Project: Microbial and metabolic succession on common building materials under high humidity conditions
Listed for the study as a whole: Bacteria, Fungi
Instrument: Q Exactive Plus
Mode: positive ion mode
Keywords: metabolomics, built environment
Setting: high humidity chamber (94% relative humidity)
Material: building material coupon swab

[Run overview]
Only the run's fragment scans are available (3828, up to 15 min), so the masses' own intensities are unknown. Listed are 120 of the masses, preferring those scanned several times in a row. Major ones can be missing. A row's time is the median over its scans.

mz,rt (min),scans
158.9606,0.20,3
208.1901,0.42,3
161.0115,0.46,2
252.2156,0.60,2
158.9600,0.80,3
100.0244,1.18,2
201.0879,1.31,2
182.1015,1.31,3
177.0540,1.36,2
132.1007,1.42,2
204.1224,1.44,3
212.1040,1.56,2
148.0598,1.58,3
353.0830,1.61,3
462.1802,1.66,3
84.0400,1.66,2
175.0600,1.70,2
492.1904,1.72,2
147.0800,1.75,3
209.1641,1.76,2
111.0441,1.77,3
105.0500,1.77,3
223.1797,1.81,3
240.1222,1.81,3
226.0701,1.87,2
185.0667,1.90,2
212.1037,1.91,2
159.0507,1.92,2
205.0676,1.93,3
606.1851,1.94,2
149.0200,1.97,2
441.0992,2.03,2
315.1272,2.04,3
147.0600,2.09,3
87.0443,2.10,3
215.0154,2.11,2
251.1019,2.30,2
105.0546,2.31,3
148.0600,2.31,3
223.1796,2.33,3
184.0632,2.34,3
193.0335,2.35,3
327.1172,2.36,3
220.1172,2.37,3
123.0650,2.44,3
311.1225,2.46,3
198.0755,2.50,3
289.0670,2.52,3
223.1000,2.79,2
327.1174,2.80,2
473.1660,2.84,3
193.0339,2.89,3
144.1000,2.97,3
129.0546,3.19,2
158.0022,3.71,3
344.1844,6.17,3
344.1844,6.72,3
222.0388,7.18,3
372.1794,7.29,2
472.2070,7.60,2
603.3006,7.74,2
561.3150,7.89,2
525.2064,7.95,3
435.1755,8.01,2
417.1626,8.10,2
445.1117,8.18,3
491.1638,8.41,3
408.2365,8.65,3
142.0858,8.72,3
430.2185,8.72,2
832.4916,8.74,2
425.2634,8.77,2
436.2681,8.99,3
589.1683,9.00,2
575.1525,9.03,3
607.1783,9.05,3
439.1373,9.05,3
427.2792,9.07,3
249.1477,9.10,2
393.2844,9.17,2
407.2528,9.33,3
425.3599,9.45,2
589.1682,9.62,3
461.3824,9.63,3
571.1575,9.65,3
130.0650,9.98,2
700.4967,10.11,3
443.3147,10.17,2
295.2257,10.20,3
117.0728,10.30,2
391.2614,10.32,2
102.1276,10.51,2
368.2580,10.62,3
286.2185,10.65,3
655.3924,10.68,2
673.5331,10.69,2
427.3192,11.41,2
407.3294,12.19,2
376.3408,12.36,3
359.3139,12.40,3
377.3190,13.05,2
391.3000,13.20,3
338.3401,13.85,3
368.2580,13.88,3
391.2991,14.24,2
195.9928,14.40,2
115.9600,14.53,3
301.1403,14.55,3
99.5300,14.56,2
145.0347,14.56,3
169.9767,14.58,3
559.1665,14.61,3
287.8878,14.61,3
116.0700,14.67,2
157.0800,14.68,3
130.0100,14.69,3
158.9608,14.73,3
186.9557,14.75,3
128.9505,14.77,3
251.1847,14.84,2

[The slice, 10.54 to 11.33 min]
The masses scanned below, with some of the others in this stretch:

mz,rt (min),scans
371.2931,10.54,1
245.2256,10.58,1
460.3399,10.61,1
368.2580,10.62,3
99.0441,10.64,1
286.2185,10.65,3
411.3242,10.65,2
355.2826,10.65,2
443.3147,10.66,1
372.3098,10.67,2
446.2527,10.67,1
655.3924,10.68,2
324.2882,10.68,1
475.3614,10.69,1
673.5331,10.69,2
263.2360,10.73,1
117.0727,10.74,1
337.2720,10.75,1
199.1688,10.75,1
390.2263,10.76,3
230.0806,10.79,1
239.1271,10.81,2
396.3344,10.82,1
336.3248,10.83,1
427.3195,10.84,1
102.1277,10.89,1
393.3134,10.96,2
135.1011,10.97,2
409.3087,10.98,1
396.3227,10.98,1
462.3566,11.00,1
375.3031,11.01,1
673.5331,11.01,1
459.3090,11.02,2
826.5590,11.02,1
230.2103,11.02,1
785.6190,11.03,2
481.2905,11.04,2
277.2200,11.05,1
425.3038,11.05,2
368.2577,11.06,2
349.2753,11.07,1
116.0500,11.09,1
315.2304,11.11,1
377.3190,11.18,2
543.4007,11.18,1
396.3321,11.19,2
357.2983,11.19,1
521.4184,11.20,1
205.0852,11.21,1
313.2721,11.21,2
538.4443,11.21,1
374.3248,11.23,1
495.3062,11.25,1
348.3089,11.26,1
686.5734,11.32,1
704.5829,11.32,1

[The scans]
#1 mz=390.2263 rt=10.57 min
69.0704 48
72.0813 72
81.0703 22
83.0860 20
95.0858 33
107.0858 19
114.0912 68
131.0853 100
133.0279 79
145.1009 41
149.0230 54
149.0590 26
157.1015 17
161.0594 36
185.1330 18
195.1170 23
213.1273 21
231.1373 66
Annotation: Composition C22H32NO5+; not identified further.

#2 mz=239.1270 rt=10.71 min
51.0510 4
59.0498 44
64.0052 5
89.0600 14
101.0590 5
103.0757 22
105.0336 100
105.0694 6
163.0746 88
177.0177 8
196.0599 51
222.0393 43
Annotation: Assigned product ions: 163.0746 C10H11O2+, 105.0336 C7H5O+, 59.0498 C3H7O+. Ion C13H19O4+, likely [M+H]+ of C13H18O4; structure open.
Ranked candidates for C13H18O4 [M+H]+: 0.14 2-[2-(2-methoxyethoxy)ethoxy]-1-phenylethanone, COCCOCCOCC(=O)c1ccccc1; 0.09 1-(2-hydroxypropoxy)propan-2-yl benzoate, CC(O)COCC(C)OC(=O)c1ccccc1; 0.77 none of these

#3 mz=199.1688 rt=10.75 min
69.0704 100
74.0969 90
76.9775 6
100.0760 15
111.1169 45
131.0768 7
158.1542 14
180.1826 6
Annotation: Ion C12H23O2+, likely [M+H]+ of C12H22O2; structure open.

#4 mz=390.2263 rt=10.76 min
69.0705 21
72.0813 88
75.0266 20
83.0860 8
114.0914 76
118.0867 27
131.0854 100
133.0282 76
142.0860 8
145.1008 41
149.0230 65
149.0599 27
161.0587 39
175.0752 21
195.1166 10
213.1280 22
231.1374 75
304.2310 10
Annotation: Composition C22H32NO5+; not identified further.

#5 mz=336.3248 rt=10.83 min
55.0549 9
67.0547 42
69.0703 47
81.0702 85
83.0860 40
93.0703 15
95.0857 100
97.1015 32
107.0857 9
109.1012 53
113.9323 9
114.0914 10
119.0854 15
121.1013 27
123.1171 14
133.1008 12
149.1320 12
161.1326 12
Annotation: Composition C22H42NO+; not identified further.

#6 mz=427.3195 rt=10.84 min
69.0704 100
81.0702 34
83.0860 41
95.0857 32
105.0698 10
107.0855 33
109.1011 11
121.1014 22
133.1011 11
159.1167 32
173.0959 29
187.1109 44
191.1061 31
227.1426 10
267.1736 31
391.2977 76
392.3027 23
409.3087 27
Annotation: Assigned ions: 391.2977 C28H39O+, 69.0704 C5H9+. Composition C28H43O3+; not identified further.

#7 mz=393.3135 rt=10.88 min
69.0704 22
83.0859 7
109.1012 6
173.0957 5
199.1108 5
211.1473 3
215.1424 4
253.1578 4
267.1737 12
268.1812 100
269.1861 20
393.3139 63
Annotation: Composition C28H41O+; not identified further.

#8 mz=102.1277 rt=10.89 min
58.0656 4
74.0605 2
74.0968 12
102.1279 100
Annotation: Peaks explained: 74.0968 C4H12N+, 58.0656 C3H8N+. Ion C6H16N+, likely [M+H]+ of C6H15N; structure open.
Ranked candidates for C6H15N [M+H]+: 0.55 Triethylamine, CCN(CC)CC; 0.05 hexylamine, CCCCCCN; 0.40 none of these

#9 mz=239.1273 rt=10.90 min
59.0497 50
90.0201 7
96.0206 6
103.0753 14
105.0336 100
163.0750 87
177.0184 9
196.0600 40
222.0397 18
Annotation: Ion C13H19O4+, likely [M+H]+ of C13H18O4; structure open.
Ranked candidates for C13H18O4 [M+H]+: 0.14 2-[2-(2-methoxyethoxy)ethoxy]-1-phenylethanone, COCCOCCOCC(=O)c1ccccc1; 0.09 1-(2-hydroxypropoxy)propan-2-yl benzoate, CC(O)COCC(C)OC(=O)c1ccccc1; 0.77 none of these

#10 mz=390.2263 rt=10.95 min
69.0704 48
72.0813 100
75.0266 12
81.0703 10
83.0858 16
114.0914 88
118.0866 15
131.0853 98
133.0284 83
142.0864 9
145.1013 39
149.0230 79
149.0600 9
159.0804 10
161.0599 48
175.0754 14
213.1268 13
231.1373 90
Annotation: Composition C22H32NO5+; not identified further.

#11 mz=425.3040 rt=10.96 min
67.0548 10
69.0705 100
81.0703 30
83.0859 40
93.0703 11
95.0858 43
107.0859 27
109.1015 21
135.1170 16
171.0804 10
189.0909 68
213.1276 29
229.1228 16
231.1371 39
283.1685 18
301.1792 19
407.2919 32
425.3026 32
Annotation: Peaks explained: 189.0909 C12H13O2+, 95.0858 C7H11+, 83.0859 C6H11+, 69.0705 C5H9+. Composition C28H41O3+; not identified further.

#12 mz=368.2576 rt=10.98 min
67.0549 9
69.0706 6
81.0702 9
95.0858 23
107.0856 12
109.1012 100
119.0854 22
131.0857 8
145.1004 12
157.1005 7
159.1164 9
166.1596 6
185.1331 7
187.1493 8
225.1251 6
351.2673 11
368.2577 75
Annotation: Assigned ions: 159.1164 C12H15+, 145.1004 C11H13+, 119.0854 C9H11+, 109.1012 C8H13+, 107.0856 C8H11+, 95.0858 C7H11+. Best ion formula, uncertain: C24H34NO2+.

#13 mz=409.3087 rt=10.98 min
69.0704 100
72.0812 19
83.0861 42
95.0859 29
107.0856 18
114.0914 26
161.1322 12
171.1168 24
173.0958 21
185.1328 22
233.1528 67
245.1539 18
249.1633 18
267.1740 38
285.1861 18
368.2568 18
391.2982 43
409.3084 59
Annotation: Best ion formula, uncertain: C28H41O2+.

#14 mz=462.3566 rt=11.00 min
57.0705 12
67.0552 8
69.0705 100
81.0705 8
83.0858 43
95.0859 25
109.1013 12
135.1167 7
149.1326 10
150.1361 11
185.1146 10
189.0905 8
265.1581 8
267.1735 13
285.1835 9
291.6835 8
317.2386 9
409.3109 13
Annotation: Ion C28H48NO4+, likely [M+NH4]+ of C28H44O4; structure open.
Ranked candidates for C28H44O4 [M+NH4]+: 0.18 3beta,5alpha,9alpha-trihydroxyergosta-7,22-dien-6-one, CC(C)C(C)C=CC(C)C1CCC2C3=CC(=O)C4(O)CC(O)CCC4(C)C3(O)CCC21C; 0.03 CC(C)C(C)C=CC(C)C1CCC2C1(C)CCC1C23OOC2(C=C3O)CC(O)CCC12C; 0.79 none of these

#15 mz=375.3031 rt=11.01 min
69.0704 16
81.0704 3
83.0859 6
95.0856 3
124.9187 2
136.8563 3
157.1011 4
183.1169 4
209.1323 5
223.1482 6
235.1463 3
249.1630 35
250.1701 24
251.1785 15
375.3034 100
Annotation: Composition C28H39+; not identified further.

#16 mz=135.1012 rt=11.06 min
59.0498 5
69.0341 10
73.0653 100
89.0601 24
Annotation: Composition C6H15O3+; not identified further. Likely class: Organooxygen compounds.

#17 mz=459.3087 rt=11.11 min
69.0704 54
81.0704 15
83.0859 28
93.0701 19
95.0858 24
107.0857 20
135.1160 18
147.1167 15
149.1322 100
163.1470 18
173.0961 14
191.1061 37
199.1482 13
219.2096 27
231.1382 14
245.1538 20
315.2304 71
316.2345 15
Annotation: Composition C28H43O5+; not identified further.

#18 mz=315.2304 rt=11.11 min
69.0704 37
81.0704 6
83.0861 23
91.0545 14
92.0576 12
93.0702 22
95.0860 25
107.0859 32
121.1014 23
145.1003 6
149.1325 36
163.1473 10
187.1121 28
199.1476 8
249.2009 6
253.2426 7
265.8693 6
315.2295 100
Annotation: By mass alone: 149.1325 C11H17+, 121.1014 C9H13+, 107.0859 C8H11+, 95.0860 C7H11+, 69.0704 C5H9+. Ranked ion formulas (unconfirmed): C21H31O2+ 0.82. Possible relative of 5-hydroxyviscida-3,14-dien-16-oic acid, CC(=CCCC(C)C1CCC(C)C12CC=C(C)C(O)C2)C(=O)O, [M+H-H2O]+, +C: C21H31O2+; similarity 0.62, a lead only.

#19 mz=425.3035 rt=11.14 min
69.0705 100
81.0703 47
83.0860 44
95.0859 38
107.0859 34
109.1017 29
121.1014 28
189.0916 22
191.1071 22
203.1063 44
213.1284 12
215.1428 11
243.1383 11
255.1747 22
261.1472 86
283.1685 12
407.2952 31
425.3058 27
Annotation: Composition C28H41O3+; not identified further.

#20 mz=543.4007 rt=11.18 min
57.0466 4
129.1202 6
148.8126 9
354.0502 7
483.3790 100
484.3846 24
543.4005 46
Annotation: Best ion formula, uncertain: C32H56NaO5+. This scan alone may not settle the call.

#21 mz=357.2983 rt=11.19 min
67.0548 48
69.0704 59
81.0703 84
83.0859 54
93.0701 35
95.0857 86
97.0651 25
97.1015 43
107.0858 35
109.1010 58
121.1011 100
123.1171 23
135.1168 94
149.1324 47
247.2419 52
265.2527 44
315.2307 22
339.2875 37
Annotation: Fragment formulas: 135.1168 C10H15+, 121.1011 C9H13+, 95.0857 C7H11+. [M+H]+ of MG 18:1, C21H40O4.

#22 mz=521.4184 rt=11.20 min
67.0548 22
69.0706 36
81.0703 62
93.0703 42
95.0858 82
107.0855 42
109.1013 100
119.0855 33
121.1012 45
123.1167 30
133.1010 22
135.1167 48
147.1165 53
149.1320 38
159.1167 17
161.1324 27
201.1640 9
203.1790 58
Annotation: Fragments: 203.1790 C15H23+, 147.1165 C11H15+, 135.1167 C10H15+, 109.1013 C8H13+, 95.0858 C7H11+, 81.0703 C6H9+. Ion C32H57O5+, likely [M+H]+ of C32H56O5; structure open.

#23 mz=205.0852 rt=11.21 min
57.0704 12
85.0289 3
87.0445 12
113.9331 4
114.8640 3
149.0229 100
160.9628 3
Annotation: Composition C12H13O3+; not identified further.

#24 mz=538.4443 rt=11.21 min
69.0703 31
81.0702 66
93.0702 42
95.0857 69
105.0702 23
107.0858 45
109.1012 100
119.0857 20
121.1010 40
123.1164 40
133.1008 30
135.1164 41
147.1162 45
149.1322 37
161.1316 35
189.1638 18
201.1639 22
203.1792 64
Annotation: Appears at about the same time as scan 22, and the two masses fit one molecule, C32H56O5, as [M+H]+ there and [M+NH4]+ here. So this ion is probably C32H60NO5+.

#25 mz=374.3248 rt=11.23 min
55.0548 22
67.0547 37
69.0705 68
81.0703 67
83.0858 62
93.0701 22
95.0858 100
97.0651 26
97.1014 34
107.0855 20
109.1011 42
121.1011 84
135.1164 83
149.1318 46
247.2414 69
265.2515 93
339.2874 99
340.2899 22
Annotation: Comes out with scan 21, and the two masses fit one molecule, C21H40O4, as [M+H]+ there and [M+NH4]+ here. So this ion is probably C21H44NO4+.

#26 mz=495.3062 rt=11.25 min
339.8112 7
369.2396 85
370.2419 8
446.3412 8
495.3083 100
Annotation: Composition C29H44NaO5+; not identified further. This ion alone may not settle the call.

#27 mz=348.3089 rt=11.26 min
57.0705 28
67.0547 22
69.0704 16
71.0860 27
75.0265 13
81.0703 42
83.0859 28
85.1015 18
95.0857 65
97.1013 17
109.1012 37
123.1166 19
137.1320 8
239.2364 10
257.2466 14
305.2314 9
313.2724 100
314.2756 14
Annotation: Fragments: 313.2724 C19H37O3+, 95.0857 C7H11+, 81.0703 C6H9+. Tentative: MG 16:0 (C19H38O4, [M+NH4]+).

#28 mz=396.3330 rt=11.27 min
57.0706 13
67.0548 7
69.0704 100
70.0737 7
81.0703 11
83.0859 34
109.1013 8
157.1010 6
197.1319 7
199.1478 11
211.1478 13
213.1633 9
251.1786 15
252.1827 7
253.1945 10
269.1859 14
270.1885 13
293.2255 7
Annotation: By mass alone: 109.1013 C8H13+, 83.0859 C6H11+, 81.0703 C6H9+, 69.0704 C5H9+, 57.0706 C4H9+.

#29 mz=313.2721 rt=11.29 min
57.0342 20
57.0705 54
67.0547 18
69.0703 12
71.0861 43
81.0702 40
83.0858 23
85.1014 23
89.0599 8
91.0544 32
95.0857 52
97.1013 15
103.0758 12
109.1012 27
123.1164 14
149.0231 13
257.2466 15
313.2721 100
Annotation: Comes out with scan 27, and the two masses fit one molecule, C19H38O4, as [M+NH4]+ there and [M+H-H2O]+ here. That would make the ion C19H37O3+.

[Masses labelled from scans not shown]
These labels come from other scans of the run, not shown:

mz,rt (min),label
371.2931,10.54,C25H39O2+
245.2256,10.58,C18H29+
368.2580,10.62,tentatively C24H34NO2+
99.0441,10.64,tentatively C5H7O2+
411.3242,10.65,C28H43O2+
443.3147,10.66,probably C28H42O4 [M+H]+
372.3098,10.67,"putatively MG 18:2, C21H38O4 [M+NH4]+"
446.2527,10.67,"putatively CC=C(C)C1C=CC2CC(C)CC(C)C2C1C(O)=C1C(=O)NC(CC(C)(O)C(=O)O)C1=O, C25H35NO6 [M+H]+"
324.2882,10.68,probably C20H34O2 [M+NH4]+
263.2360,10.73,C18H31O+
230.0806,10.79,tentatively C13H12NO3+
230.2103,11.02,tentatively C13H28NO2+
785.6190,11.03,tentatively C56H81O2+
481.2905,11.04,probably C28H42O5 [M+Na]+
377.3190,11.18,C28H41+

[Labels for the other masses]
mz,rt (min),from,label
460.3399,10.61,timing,probably [M+NH4]+ of the molecule that gives 443.3147 (C28H42O4)
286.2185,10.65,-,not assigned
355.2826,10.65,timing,probably [M+H]+ of the molecule that gives 372.3098 (putatively MG 18:2)
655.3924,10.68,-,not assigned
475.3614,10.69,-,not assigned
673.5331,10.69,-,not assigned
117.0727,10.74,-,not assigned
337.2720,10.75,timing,probably [M+H-H2O]+ of the molecule that gives 372.3098 (putatively MG 18:2)
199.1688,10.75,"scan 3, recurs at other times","probably C12H22O2 [M+H]+ (perhaps background, or a peak's tail)"
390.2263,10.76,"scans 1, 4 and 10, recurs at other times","C22H32NO5+ (perhaps background, or a peak's tail)"
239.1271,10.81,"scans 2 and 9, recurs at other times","probably C13H18O4 [M+H]+ (perhaps background, or a peak's tail)"
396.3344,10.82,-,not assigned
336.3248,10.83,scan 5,C22H42NO+
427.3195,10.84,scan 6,C28H43O3+
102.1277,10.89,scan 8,probably C6H15N [M+H]+
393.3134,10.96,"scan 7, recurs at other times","C28H41O+ (perhaps background, or a peak's tail)"
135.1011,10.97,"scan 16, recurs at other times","C6H15O3+ (perhaps background, or a peak's tail)"
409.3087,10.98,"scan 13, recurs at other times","tentatively C28H41O2+ (perhaps background, or a peak's tail)"
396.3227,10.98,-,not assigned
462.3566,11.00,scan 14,probably C28H44O4 [M+NH4]+
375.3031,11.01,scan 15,C28H39+
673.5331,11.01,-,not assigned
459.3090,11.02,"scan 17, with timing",probably [M+H]+ of the molecule that gives 481.2905 (C28H42O5)
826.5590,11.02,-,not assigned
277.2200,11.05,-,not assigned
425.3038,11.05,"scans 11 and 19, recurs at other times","C28H41O3+ (perhaps background, or a peak's tail)"
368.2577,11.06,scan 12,tentatively C24H34NO2+
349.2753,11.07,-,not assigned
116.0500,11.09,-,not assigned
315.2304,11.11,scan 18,not assigned
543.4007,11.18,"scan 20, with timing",probably [M+Na]+ of the molecule that gives 521.4184 (C32H56O5)
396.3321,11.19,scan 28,not assigned
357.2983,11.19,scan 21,"MG 18:1, C21H40O4 [M+H]+"
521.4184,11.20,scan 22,probably C32H56O5 [M+H]+
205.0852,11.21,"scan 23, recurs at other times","C12H13O3+ (perhaps background, or a peak's tail)"
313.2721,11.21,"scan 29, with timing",probably [M+H-H2O]+ of the molecule that gives 348.3089 (tentatively MG 16:0 or an isomer)
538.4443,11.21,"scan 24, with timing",probably [M+NH4]+ of the molecule that gives 521.4184 (C32H56O5)
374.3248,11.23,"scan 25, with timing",probably [M+NH4]+ of the molecule that gives 357.2983 (MG 18:1)
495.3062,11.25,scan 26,probably C29H44NaO5+
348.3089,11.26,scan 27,"tentatively MG 16:0 or an isomer, C19H38O4 [M+NH4]+"
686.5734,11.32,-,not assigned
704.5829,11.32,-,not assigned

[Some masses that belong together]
- At 10.66 min, 2 masses probably come from one molecule, C28H42O4: 443.3147 [M+H]+ and 460.3399 [M+NH4]+.
- At 10.67 min, 3 masses probably come from one molecule, putatively MG 18:2 (C21H38O4): 372.3098 [M+NH4]+, 355.2826 [M+H]+ and 337.2720 [M+H-H2O]+.
- At 11.04 min, 2 masses probably come from one molecule, C28H42O5: 481.2905 [M+Na]+ and 459.3090 [M+H]+.
- At 11.19 min, 2 masses probably come from one molecule, MG 18:1 (C21H40O4): 357.2983 [M+H]+ and 374.3248 [M+NH4]+.
- At 11.20 min, 3 masses probably come from one molecule, C32H56O5: 521.4184 [M+H]+, 543.4007 [M+Na]+ and 538.4443 [M+NH4]+.
- At 11.26 min, 2 masses probably come from one molecule, tentatively MG 16:0 or an isomer (C19H38O4): 348.3089 [M+NH4]+ and 313.2721 [M+H-H2O]+.